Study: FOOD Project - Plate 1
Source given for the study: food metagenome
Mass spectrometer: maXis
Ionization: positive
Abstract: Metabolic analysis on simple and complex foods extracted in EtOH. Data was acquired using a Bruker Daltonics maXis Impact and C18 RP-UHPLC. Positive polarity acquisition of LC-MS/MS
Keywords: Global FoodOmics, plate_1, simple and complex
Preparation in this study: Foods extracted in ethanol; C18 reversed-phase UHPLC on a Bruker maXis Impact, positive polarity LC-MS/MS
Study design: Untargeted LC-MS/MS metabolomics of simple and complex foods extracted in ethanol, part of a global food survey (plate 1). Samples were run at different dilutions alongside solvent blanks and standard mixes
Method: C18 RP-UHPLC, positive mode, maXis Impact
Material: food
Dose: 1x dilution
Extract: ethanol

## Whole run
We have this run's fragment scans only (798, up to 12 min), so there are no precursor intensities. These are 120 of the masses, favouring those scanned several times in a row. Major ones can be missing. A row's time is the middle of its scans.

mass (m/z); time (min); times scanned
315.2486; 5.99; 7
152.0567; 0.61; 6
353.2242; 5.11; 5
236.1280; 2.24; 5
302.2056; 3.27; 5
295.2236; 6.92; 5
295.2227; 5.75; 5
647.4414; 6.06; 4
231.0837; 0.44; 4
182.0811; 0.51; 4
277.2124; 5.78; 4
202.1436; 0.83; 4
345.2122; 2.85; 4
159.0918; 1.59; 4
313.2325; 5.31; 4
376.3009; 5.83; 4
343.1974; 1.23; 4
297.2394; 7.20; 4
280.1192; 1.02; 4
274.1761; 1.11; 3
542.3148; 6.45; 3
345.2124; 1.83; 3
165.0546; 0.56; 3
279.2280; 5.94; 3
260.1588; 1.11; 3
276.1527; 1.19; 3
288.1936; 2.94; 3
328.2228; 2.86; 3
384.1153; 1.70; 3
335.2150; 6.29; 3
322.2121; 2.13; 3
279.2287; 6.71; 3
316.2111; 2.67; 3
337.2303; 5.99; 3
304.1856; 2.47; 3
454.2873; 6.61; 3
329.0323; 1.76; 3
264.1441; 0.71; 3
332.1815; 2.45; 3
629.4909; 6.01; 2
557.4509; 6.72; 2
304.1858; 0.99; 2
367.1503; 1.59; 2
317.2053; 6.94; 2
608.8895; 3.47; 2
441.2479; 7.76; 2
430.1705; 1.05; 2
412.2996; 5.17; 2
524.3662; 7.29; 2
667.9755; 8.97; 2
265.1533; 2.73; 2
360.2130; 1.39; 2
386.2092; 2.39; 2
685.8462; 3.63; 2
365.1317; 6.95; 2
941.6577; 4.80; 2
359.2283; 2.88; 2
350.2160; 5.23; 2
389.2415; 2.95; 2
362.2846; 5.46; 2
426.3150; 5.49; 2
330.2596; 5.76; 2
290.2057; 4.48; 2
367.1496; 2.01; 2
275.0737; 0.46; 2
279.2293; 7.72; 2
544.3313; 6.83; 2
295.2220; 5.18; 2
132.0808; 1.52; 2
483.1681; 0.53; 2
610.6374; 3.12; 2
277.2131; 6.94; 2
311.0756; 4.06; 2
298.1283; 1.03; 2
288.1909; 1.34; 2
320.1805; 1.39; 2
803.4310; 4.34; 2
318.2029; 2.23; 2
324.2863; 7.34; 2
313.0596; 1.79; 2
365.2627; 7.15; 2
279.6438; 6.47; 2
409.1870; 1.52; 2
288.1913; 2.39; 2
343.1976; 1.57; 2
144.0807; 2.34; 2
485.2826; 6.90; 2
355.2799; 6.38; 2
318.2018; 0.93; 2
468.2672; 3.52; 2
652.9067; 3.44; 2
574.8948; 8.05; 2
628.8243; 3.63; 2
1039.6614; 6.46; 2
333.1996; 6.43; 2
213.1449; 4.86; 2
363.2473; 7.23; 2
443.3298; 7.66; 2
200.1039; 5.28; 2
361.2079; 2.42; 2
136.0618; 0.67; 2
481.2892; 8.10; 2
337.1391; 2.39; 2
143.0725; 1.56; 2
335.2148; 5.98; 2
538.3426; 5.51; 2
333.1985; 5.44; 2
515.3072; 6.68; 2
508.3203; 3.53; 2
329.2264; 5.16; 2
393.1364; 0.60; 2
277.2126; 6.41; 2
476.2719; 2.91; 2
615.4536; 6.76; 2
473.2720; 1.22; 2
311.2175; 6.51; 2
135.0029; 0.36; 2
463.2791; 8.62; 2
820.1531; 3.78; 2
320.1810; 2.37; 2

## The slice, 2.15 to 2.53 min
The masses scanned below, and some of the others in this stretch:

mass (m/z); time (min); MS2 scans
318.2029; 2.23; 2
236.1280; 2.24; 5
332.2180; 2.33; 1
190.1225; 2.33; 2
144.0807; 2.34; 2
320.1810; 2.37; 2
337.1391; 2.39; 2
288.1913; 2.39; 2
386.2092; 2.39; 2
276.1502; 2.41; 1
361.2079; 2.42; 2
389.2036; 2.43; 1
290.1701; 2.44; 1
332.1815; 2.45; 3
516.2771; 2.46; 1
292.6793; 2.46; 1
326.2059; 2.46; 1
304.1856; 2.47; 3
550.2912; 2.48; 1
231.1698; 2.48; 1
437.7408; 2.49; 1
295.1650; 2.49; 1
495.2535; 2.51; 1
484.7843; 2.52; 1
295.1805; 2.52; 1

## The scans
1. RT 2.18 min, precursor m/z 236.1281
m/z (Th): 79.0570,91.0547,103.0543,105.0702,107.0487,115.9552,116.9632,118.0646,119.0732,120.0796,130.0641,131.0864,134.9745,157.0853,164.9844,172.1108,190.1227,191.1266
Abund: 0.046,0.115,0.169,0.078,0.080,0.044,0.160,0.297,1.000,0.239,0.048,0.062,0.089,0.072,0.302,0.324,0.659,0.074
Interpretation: Likely formula C13H17NO3 ([M+H]+, ion C13H18NO3+). (p = 0.99). Class: Carboxylic acids and derivatives.
Candidates for C13H17NO3 [M+H]+, with the chance of each: CC(=O)C(C)NC(Cc1ccccc1)C(=O)O (in silico), p=17%; something else, p=83%

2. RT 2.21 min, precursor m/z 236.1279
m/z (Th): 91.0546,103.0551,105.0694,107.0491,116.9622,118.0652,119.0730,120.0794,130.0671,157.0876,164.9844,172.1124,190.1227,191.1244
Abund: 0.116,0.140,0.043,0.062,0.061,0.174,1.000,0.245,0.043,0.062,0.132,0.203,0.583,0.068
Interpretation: Fragment formulas: 190.1227 C12H16NO+, 172.1124 C12H14N+, 118.0652 C8H8N+, 107.0491 C7H7O+, 103.0551 C8H7+, 91.0546 C7H7+. Likely formula C13H17NO3 ([M+H]+, ion C13H18NO3+). (p = 0.92). Class: Carboxylic acids and derivatives.
Candidates for C13H17NO3 [M+H]+, with the chance of each: CC(=O)C(C)NC(Cc1ccccc1)C(=O)O (in silico), p=19%; something else, p=81%

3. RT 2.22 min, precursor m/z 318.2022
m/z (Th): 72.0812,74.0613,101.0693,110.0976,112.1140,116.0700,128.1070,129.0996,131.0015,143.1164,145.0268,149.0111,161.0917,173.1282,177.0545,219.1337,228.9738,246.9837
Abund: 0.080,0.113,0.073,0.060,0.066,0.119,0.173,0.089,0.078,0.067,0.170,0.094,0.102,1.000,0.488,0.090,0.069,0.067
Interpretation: Fragment formulas: 173.1282 C8H17N2O2+, 128.1070 C7H14NO+. Likely formula C14H27N3O5 ([M+H]+, ion C14H28N3O5+). (p = 0.96).
Candidates for C14H27N3O5 [M+H]+, with the chance of each: Ser-Leu-Val, CC(C)CC(NC(=O)C(N)CO)C(=O)NC(C(=O)O)C(C)C, p=8%; Thr-Val-Val, CC(C)C(NC(=O)C(NC(=O)C(N)C(C)O)C(C)C)C(=O)O, p=7%; something else, p=85%

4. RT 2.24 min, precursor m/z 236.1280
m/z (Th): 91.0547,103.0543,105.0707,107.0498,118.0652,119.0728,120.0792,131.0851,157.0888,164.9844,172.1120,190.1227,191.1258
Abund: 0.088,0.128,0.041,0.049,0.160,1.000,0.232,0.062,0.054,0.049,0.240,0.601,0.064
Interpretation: Assigned ions: 190.1227 C12H16NO+, 172.1120 C12H14N+, 118.0652 C8H8N+. Likely formula C13H17NO3 ([M+H]+, ion C13H18NO3+). (p = 0.95). Class: Carboxylic acids and derivatives.
Candidates for C13H17NO3 [M+H]+, with the chance of each: CC(=O)C(C)NC(Cc1ccccc1)C(=O)O (in silico), p=19%; something else, p=81%

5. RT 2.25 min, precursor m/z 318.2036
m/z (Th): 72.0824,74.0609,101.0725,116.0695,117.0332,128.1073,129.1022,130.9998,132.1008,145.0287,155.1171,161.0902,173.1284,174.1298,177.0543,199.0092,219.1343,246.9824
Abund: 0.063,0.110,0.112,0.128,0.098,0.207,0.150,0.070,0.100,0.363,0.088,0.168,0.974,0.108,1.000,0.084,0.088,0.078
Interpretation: Likely formula C14H27N3O5 ([M+H]+, ion C14H28N3O5+). (p = 0.95).
Candidates for C14H27N3O5 [M+H]+, with the chance of each: Ser-Leu-Val, CC(C)CC(NC(=O)C(N)CO)C(=O)NC(C(=O)O)C(C)C, p=8%; Thr-Val-Val, CC(C)C(NC(=O)C(NC(=O)C(N)C(C)O)C(C)C)C(=O)O, p=7%; something else, p=85%

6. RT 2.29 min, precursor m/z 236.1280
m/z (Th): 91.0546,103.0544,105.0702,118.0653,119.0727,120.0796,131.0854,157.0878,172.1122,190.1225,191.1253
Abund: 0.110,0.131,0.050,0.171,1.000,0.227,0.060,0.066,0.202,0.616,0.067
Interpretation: Fragments: 190.1225 C12H16NO+, 172.1122 C12H14N+, 120.0796 C8H10N+, 118.0653 C8H8N+, 103.0544 C8H7+, 91.0546 C7H7+. Likely formula C13H17NO3 ([M+H]+, ion C13H18NO3+). (p = 0.95). Class: Carboxylic acids and derivatives.
Candidates for C13H17NO3 [M+H]+, with the chance of each: CC(=O)C(C)NC(Cc1ccccc1)C(=O)O (in silico), p=19%; something else, p=81%

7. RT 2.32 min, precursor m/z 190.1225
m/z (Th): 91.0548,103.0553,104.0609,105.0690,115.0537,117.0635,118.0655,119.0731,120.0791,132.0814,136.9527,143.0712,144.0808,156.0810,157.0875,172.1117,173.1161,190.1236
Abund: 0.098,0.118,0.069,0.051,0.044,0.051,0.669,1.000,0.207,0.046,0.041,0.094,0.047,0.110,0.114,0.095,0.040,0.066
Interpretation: Composition C12H16NO+; not identified further. Possibly formed in the source. (p = 0.99)

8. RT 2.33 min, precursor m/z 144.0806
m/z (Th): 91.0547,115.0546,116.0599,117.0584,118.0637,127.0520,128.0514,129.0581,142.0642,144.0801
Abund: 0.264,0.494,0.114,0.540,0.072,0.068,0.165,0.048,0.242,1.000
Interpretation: Fragments: 115.0546 C9H7+, 91.0547 C7H7+. Composition C10H10N+; not identified further. (p = 1.00) Class: Indoles and derivatives.

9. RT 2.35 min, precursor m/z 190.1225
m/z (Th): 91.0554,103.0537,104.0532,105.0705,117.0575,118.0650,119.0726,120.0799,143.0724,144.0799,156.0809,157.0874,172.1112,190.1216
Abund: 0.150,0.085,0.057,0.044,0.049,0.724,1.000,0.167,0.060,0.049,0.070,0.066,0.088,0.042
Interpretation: Peaks explained: 120.0799 C8H10N+, 118.0650 C8H8N+. Composition C12H16NO+; not identified further. Possibly formed in the source. (p = 0.99)

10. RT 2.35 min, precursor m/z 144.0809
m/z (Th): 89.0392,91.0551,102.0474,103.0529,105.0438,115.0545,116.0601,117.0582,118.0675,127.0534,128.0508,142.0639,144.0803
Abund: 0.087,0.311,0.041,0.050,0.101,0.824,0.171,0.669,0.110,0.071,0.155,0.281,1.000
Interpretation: Peaks explained: 115.0545 C9H7+, 91.0551 C7H7+. Composition C10H10N+; not identified further. (p = 1.00) Class: Indoles and derivatives.

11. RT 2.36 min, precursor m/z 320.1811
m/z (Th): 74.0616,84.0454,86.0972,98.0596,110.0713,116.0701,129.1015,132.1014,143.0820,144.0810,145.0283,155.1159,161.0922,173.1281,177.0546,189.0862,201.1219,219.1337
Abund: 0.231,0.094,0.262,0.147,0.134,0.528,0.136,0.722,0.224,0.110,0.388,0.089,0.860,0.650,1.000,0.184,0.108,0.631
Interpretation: Peaks explained: 177.0546 C10H9O3+, 161.0922 C6H13N2O3+, 132.1014 C6H14NO2+. Likely formula C13H25N3O6 ([M+H]+, ion C13H26N3O6+). (p = 0.98)

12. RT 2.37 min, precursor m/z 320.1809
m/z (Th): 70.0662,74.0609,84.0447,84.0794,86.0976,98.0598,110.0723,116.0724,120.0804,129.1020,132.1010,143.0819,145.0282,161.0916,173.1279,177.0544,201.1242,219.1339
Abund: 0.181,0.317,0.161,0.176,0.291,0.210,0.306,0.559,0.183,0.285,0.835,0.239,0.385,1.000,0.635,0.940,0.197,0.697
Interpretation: Fragment formulas: 177.0544 C10H9O3+, 161.0916 C6H13N2O3+. Likely formula C13H25N3O6 ([M+H]+, ion C13H26N3O6+). (p = 0.97)

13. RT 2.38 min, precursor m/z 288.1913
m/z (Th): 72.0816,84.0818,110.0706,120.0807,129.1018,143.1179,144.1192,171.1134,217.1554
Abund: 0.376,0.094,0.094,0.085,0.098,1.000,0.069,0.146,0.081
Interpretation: Peaks explained: 143.1179 C7H15N2O+, 72.0816 C4H10N+. [M+H]+ of C13H25N3O4; a weak lead is Ala-Val-Val, CC(N)C(=O)NC(C(=O)NC(C(=O)O)C(C)C)C(C)C or something close to it. (p = 0.59)

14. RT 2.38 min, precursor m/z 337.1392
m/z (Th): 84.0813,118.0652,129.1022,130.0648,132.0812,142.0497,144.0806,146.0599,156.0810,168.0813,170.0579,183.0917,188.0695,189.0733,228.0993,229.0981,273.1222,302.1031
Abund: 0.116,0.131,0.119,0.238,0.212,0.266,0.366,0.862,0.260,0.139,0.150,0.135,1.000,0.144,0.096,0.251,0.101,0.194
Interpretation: Fragments: 188.0695 C11H10NO2+, 146.0599 C9H8NO+, 144.0806 C10H10N+, 142.0497 C6H8NO3+. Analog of 1-beta-D-Glucopyranosyl-L-tryptophan (NC(Cc1cn(C2OC(CO)C(O)C(O)C2O)c2ccccc12)C(=O)O); mass difference -30.0106, -CH2O. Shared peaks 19, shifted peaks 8. Ion C16H21N2O6+, neutral C16H20N2O6. The scaffold is a hypothesis.

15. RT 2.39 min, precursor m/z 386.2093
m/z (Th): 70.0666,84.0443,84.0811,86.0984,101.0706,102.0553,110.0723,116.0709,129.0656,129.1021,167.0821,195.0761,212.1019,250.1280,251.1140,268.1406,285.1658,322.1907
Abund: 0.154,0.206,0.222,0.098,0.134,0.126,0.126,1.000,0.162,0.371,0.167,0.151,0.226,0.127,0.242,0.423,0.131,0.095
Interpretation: By mass alone: 116.0709 C5H10NO2+, 102.0553 C4H8NO2+, 101.0706 C4H9N2O+, 84.0811 C5H10N+, 84.0443 C4H6NO+. Commonly read as 84.0811 (lysine or pipecolate immonium), 84.0443 (glutamate or glutamine fragment), though other structures fit. No confident formula. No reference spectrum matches.

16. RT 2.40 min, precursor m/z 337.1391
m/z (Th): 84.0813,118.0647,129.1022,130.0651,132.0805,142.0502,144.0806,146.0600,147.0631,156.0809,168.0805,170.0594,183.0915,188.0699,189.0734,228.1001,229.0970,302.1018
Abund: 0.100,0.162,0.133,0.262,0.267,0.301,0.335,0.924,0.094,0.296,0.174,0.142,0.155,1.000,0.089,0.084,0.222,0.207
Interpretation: Fragment formulas: 188.0699 C11H10NO2+, 146.0600 C9H8NO+. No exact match. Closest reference: 1-beta-D-Glucopyranosyl-L-tryptophan, NC(Cc1cn(C2OC(CO)C(O)C(O)C2O)c2ccccc12)C(=O)O ([M+H]+ 367.1500), shifted by -30.0106 (-CH2O). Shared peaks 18, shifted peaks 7. Formula C16H20N2O6, [M+H]+. The formula is firmer than the structure.

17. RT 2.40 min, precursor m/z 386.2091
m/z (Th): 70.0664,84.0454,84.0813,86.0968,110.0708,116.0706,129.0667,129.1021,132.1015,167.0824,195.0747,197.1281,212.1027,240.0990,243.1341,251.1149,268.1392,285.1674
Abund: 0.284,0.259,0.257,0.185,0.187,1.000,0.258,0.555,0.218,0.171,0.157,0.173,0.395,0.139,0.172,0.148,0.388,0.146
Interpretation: By mass alone: 116.0706 C5H10NO2+, 86.0968 C5H12N+, 84.0813 C5H10N+, 84.0454 C4H6NO+. Commonly read as 86.0968 (leucine or isoleucine immonium), 84.0813 (lysine or pipecolate immonium), 84.0454 (glutamate or glutamine fragment), though other structures fit. No confident formula. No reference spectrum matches.

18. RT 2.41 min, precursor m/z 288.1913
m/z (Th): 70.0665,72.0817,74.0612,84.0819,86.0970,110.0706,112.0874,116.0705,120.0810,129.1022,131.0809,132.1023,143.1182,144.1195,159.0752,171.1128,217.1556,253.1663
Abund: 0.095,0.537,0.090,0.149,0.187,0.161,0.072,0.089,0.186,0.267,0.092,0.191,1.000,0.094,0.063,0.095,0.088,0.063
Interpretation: Peaks explained: 143.1182 C7H15N2O+, 132.1023 C6H14NO2+, 72.0817 C4H10N+. Likely formula C13H25N3O4 ([M+H]+, ion C13H26N3O4+). (p = 0.80).
Candidates for C13H25N3O4 [M+H]+, with the chance of each: Gly-Ile-Val, CCC(C)C(NC(=O)CN)C(=O)NC(C(=O)O)C(C)C, p=15%; Gly-Leu-Val, CC(C)CC(NC(=O)CN)C(=O)NC(C(=O)O)C(C)C, p=11%; Val-Gly-Ile, CCC(C)C(NC(=O)CNC(=O)C(N)C(C)C)C(=O)O, p=7%; Ala-Val-Val, CC(N)C(=O)NC(C(=O)NC(C(=O)O)C(C)C)C(C)C, p=5%; something else, p=62%

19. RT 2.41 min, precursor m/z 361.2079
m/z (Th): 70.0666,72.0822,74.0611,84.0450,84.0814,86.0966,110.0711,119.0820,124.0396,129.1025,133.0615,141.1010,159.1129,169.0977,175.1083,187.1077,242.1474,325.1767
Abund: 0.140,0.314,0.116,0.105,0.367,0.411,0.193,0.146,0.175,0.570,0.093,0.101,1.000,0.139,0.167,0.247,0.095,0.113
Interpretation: Assigned ions: 187.1077 C8H15N2O3+, 159.1129 C7H15N2O2+, 124.0396 C6H6NO2+, 110.0711 C5H8N3+, 86.0966 C5H12N+, 84.0814 C5H10N+. Tentative composition C15H29N4O6+. (p = 0.53)

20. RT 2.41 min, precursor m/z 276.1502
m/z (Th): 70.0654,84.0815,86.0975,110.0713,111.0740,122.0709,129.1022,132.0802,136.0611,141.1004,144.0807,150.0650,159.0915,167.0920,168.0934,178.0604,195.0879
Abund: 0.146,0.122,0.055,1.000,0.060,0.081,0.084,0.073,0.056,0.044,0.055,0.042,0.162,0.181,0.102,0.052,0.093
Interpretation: By mass alone: 144.0807 C10H10N+, 132.0802 C9H10N+, 86.0975 C5H12N+, 84.0815 C5H10N+, 70.0654 C4H8N+. Formula candidates: C18H18N3+ 0.31. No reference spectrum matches.

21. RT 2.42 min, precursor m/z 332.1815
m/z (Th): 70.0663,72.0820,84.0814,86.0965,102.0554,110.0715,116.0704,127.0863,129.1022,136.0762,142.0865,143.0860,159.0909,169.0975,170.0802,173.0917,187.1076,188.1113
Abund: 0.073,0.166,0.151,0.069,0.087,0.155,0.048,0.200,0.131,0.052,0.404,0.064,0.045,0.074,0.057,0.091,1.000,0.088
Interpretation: Fragments: 187.1076 C8H15N2O3+, 142.0865 C7H12NO2+, 127.0863 C6H11N2O+, 110.0715 C5H8N3+, 84.0814 C5H10N+, 72.0820 C4H10N+. [M+H]+ of C14H25N3O6; a weak lead is Asp-Val-Val, CC(C)C(NC(=O)C(NC(=O)C(N)CC(=O)O)C(C)C)C(=O)O or something close to it. (p = 0.59)

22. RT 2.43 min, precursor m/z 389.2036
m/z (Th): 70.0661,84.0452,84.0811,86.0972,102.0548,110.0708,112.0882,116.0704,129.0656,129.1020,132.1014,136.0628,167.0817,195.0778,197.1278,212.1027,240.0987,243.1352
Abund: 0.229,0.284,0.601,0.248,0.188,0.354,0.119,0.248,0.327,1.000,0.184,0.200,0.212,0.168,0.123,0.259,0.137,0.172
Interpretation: By mass alone: 129.0656 C5H9N2O2+, 116.0704 C5H10NO2+, 86.0972 C5H12N+, 84.0811 C5H10N+, 84.0452 C4H6NO+. Commonly read as 86.0972 (leucine or isoleucine immonium), 84.0811 (lysine or pipecolate immonium), 84.0452 (glutamate or glutamine fragment), though other structures fit. Formula candidates: C16H29N4O7+ 0.22. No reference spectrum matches.

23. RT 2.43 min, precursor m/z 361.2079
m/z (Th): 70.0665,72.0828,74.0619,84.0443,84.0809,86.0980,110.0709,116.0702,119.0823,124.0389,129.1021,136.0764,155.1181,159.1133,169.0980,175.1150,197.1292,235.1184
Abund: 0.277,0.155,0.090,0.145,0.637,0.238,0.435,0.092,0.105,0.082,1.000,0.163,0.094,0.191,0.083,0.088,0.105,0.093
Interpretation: Composition C15H29N4O6+; not identified further. This ion alone may not settle the call. (p = 0.94)

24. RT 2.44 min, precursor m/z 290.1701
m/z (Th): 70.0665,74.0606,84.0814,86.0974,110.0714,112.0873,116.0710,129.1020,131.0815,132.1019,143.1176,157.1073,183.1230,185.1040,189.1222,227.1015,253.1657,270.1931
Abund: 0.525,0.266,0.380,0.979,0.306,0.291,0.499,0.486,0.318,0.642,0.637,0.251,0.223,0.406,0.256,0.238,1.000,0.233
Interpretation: Fragment formulas: 143.1176 C7H15N2O+, 132.1019 C6H14NO2+, 131.0815 C5H11N2O2+, 116.0710 C5H10NO2+, 86.0974 C5H12N+, 84.0814 C5H10N+. Likely formula C12H23N3O5 ([M+H]+, ion C12H24N3O5+). (p = 0.95).
Candidates for C12H23N3O5 [M+H]+, with the chance of each: Thr-Gly-Leu, CC(C)CC(NC(=O)CNC(=O)C(N)C(C)O)C(=O)O, p=9%; Thr-Gly-Ile, CCC(C)C(NC(=O)CNC(=O)C(N)C(C)O)C(=O)O, p=5%; Gly-Thr-Leu, CC(C)CC(NC(=O)C(NC(=O)CN)C(C)O)C(=O)O, p=3%; something else, p=83%

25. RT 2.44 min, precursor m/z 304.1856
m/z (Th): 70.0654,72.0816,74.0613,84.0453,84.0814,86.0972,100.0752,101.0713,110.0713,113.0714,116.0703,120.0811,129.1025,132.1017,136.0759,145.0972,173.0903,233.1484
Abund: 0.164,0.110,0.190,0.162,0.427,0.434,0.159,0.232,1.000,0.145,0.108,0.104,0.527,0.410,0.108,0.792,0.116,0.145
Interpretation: Peaks explained: 145.0972 C6H13N2O2+, 110.0713 C5H8N3+. Likely formula C13H25N3O5 ([M+H]+, ion C13H26N3O5+). (p = 0.95).
Candidates for C13H25N3O5 [M+H]+, with the chance of each: Thr-Ala-Leu, CC(C)CC(NC(=O)C(C)NC(=O)C(N)C(C)O)C(=O)O, p=7%; Thr-Ala-Ile, CCC(C)C(NC(=O)C(C)NC(=O)C(N)C(C)O)C(=O)O, p=6%; something else, p=87%

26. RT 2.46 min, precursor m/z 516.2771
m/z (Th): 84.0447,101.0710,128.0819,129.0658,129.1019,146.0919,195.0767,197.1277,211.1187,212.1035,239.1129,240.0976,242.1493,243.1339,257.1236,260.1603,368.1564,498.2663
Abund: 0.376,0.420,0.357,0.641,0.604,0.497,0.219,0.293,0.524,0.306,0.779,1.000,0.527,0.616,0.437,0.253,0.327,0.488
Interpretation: Peaks explained: 498.2663 C21H36N7O7+, 242.1493 C11H20N3O3+, 146.0919 C5H12N3O2+, 129.0658 C5H9N2O2+. Likely formula C21H37N7O8 ([M+H]+, ion C21H38N7O8+). (p = 0.97). Class: Polypeptides.
Candidates for C21H37N7O8 [M+H]+, with the chance of each: CC(C)CC(NC(=O)C(CCC(N)=O)NC(=O)C(CCC(N)=O)NC(=O)C(N)CCC(N)=O)C(=O)O (in silico), p=7%; CCC(C)C(NC(=O)C(CCC(N)=O)NC(=O)C(CCC(N)=O)NC(=O)C(N)CCC(N)=O)C(=O)O (in silico), p=5%; something else, p=88%

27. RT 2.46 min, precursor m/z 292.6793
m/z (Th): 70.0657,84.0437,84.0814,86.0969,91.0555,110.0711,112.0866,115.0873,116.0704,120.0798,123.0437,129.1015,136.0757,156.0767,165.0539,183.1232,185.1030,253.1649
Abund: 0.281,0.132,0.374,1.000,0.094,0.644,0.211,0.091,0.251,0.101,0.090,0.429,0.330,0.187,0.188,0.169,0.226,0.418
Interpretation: By mass alone: 86.0969 C5H12N+, 84.0814 C5H10N+, 70.0657 C4H8N+. Commonly read as 86.0969 (leucine or isoleucine immonium), 84.0814 (lysine or pipecolate immonium), 70.0657 (proline immonium), though other structures fit. No confident formula. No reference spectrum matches.

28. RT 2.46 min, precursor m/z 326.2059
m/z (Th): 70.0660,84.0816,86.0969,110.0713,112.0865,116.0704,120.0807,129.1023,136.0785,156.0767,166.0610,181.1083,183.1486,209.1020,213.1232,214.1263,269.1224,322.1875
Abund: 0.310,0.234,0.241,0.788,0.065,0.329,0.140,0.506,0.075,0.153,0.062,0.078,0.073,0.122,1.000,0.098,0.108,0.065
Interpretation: By mass alone: 120.0807 C8H10N+, 116.0704 C5H10NO2+, 86.0969 C5H12N+, 84.0816 C5H10N+, 70.0660 C4H8N+. Commonly read as 86.0969 (leucine or isoleucine immonium), 84.0816 (lysine or pipecolate immonium), 70.0660 (proline immonium), though other structures fit. Formula candidates: C16H28N3O4+ 0.09. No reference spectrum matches.

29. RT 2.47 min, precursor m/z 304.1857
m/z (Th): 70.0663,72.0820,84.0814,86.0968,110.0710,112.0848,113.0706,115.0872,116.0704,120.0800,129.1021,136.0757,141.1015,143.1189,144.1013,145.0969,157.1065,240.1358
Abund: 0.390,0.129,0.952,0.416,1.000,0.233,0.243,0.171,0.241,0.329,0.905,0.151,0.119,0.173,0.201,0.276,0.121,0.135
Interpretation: Assigned product ions: 110.0710 C5H8N3+, 86.0968 C5H12N+, 84.0814 C5H10N+, 70.0663 C4H8N+. Likely formula C13H25N3O5 ([M+H]+, ion C13H26N3O5+). (p = 0.93).
Candidates for C13H25N3O5 [M+H]+, with the chance of each: Thr-Ala-Leu, CC(C)CC(NC(=O)C(C)NC(=O)C(N)C(C)O)C(=O)O, p=7%; Thr-Ala-Ile, CCC(C)C(NC(=O)C(C)NC(=O)C(N)C(C)O)C(=O)O, p=6%; something else, p=87%

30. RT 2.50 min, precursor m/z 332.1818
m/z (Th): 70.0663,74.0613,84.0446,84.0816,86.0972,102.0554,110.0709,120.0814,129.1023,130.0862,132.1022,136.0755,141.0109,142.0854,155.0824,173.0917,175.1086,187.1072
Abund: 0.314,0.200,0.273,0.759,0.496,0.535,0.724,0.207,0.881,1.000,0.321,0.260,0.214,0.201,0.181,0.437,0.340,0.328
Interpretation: Peaks explained: 130.0862 C6H12NO2+, 84.0816 C5H10N+. Likely formula C14H25N3O6 ([M+H]+, ion C14H26N3O6+). (p = 0.97)

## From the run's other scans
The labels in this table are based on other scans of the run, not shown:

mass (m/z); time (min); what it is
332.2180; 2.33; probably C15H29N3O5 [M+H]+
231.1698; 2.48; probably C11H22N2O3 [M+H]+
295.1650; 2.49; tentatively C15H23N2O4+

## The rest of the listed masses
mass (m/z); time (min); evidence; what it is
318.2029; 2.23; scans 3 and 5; probably C14H27N3O5 [M+H]+
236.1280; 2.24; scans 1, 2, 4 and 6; probably C13H17NO3 [M+H]+
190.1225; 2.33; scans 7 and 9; C12H16NO+
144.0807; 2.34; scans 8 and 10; C10H10N+
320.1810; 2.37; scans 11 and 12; probably C13H25N3O6 [M+H]+
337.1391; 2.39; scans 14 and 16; probably C16H20N2O6 [M+H]+
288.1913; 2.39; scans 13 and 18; tentatively Ala-Val-Val or an isomer, C13H25N3O4 [M+H]+
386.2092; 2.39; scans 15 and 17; no label
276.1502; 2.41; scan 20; no label
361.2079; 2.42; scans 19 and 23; tentatively C15H29N4O6+
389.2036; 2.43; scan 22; no label
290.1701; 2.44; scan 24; probably C12H23N3O5 [M+H]+
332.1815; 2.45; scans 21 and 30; tentatively Asp-Val-Val or an isomer, C14H25N3O6 [M+H]+
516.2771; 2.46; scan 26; probably C21H37N7O8 [M+H]+
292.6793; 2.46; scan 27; no label
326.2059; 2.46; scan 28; no label
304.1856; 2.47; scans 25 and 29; probably C13H25N3O5 [M+H]+
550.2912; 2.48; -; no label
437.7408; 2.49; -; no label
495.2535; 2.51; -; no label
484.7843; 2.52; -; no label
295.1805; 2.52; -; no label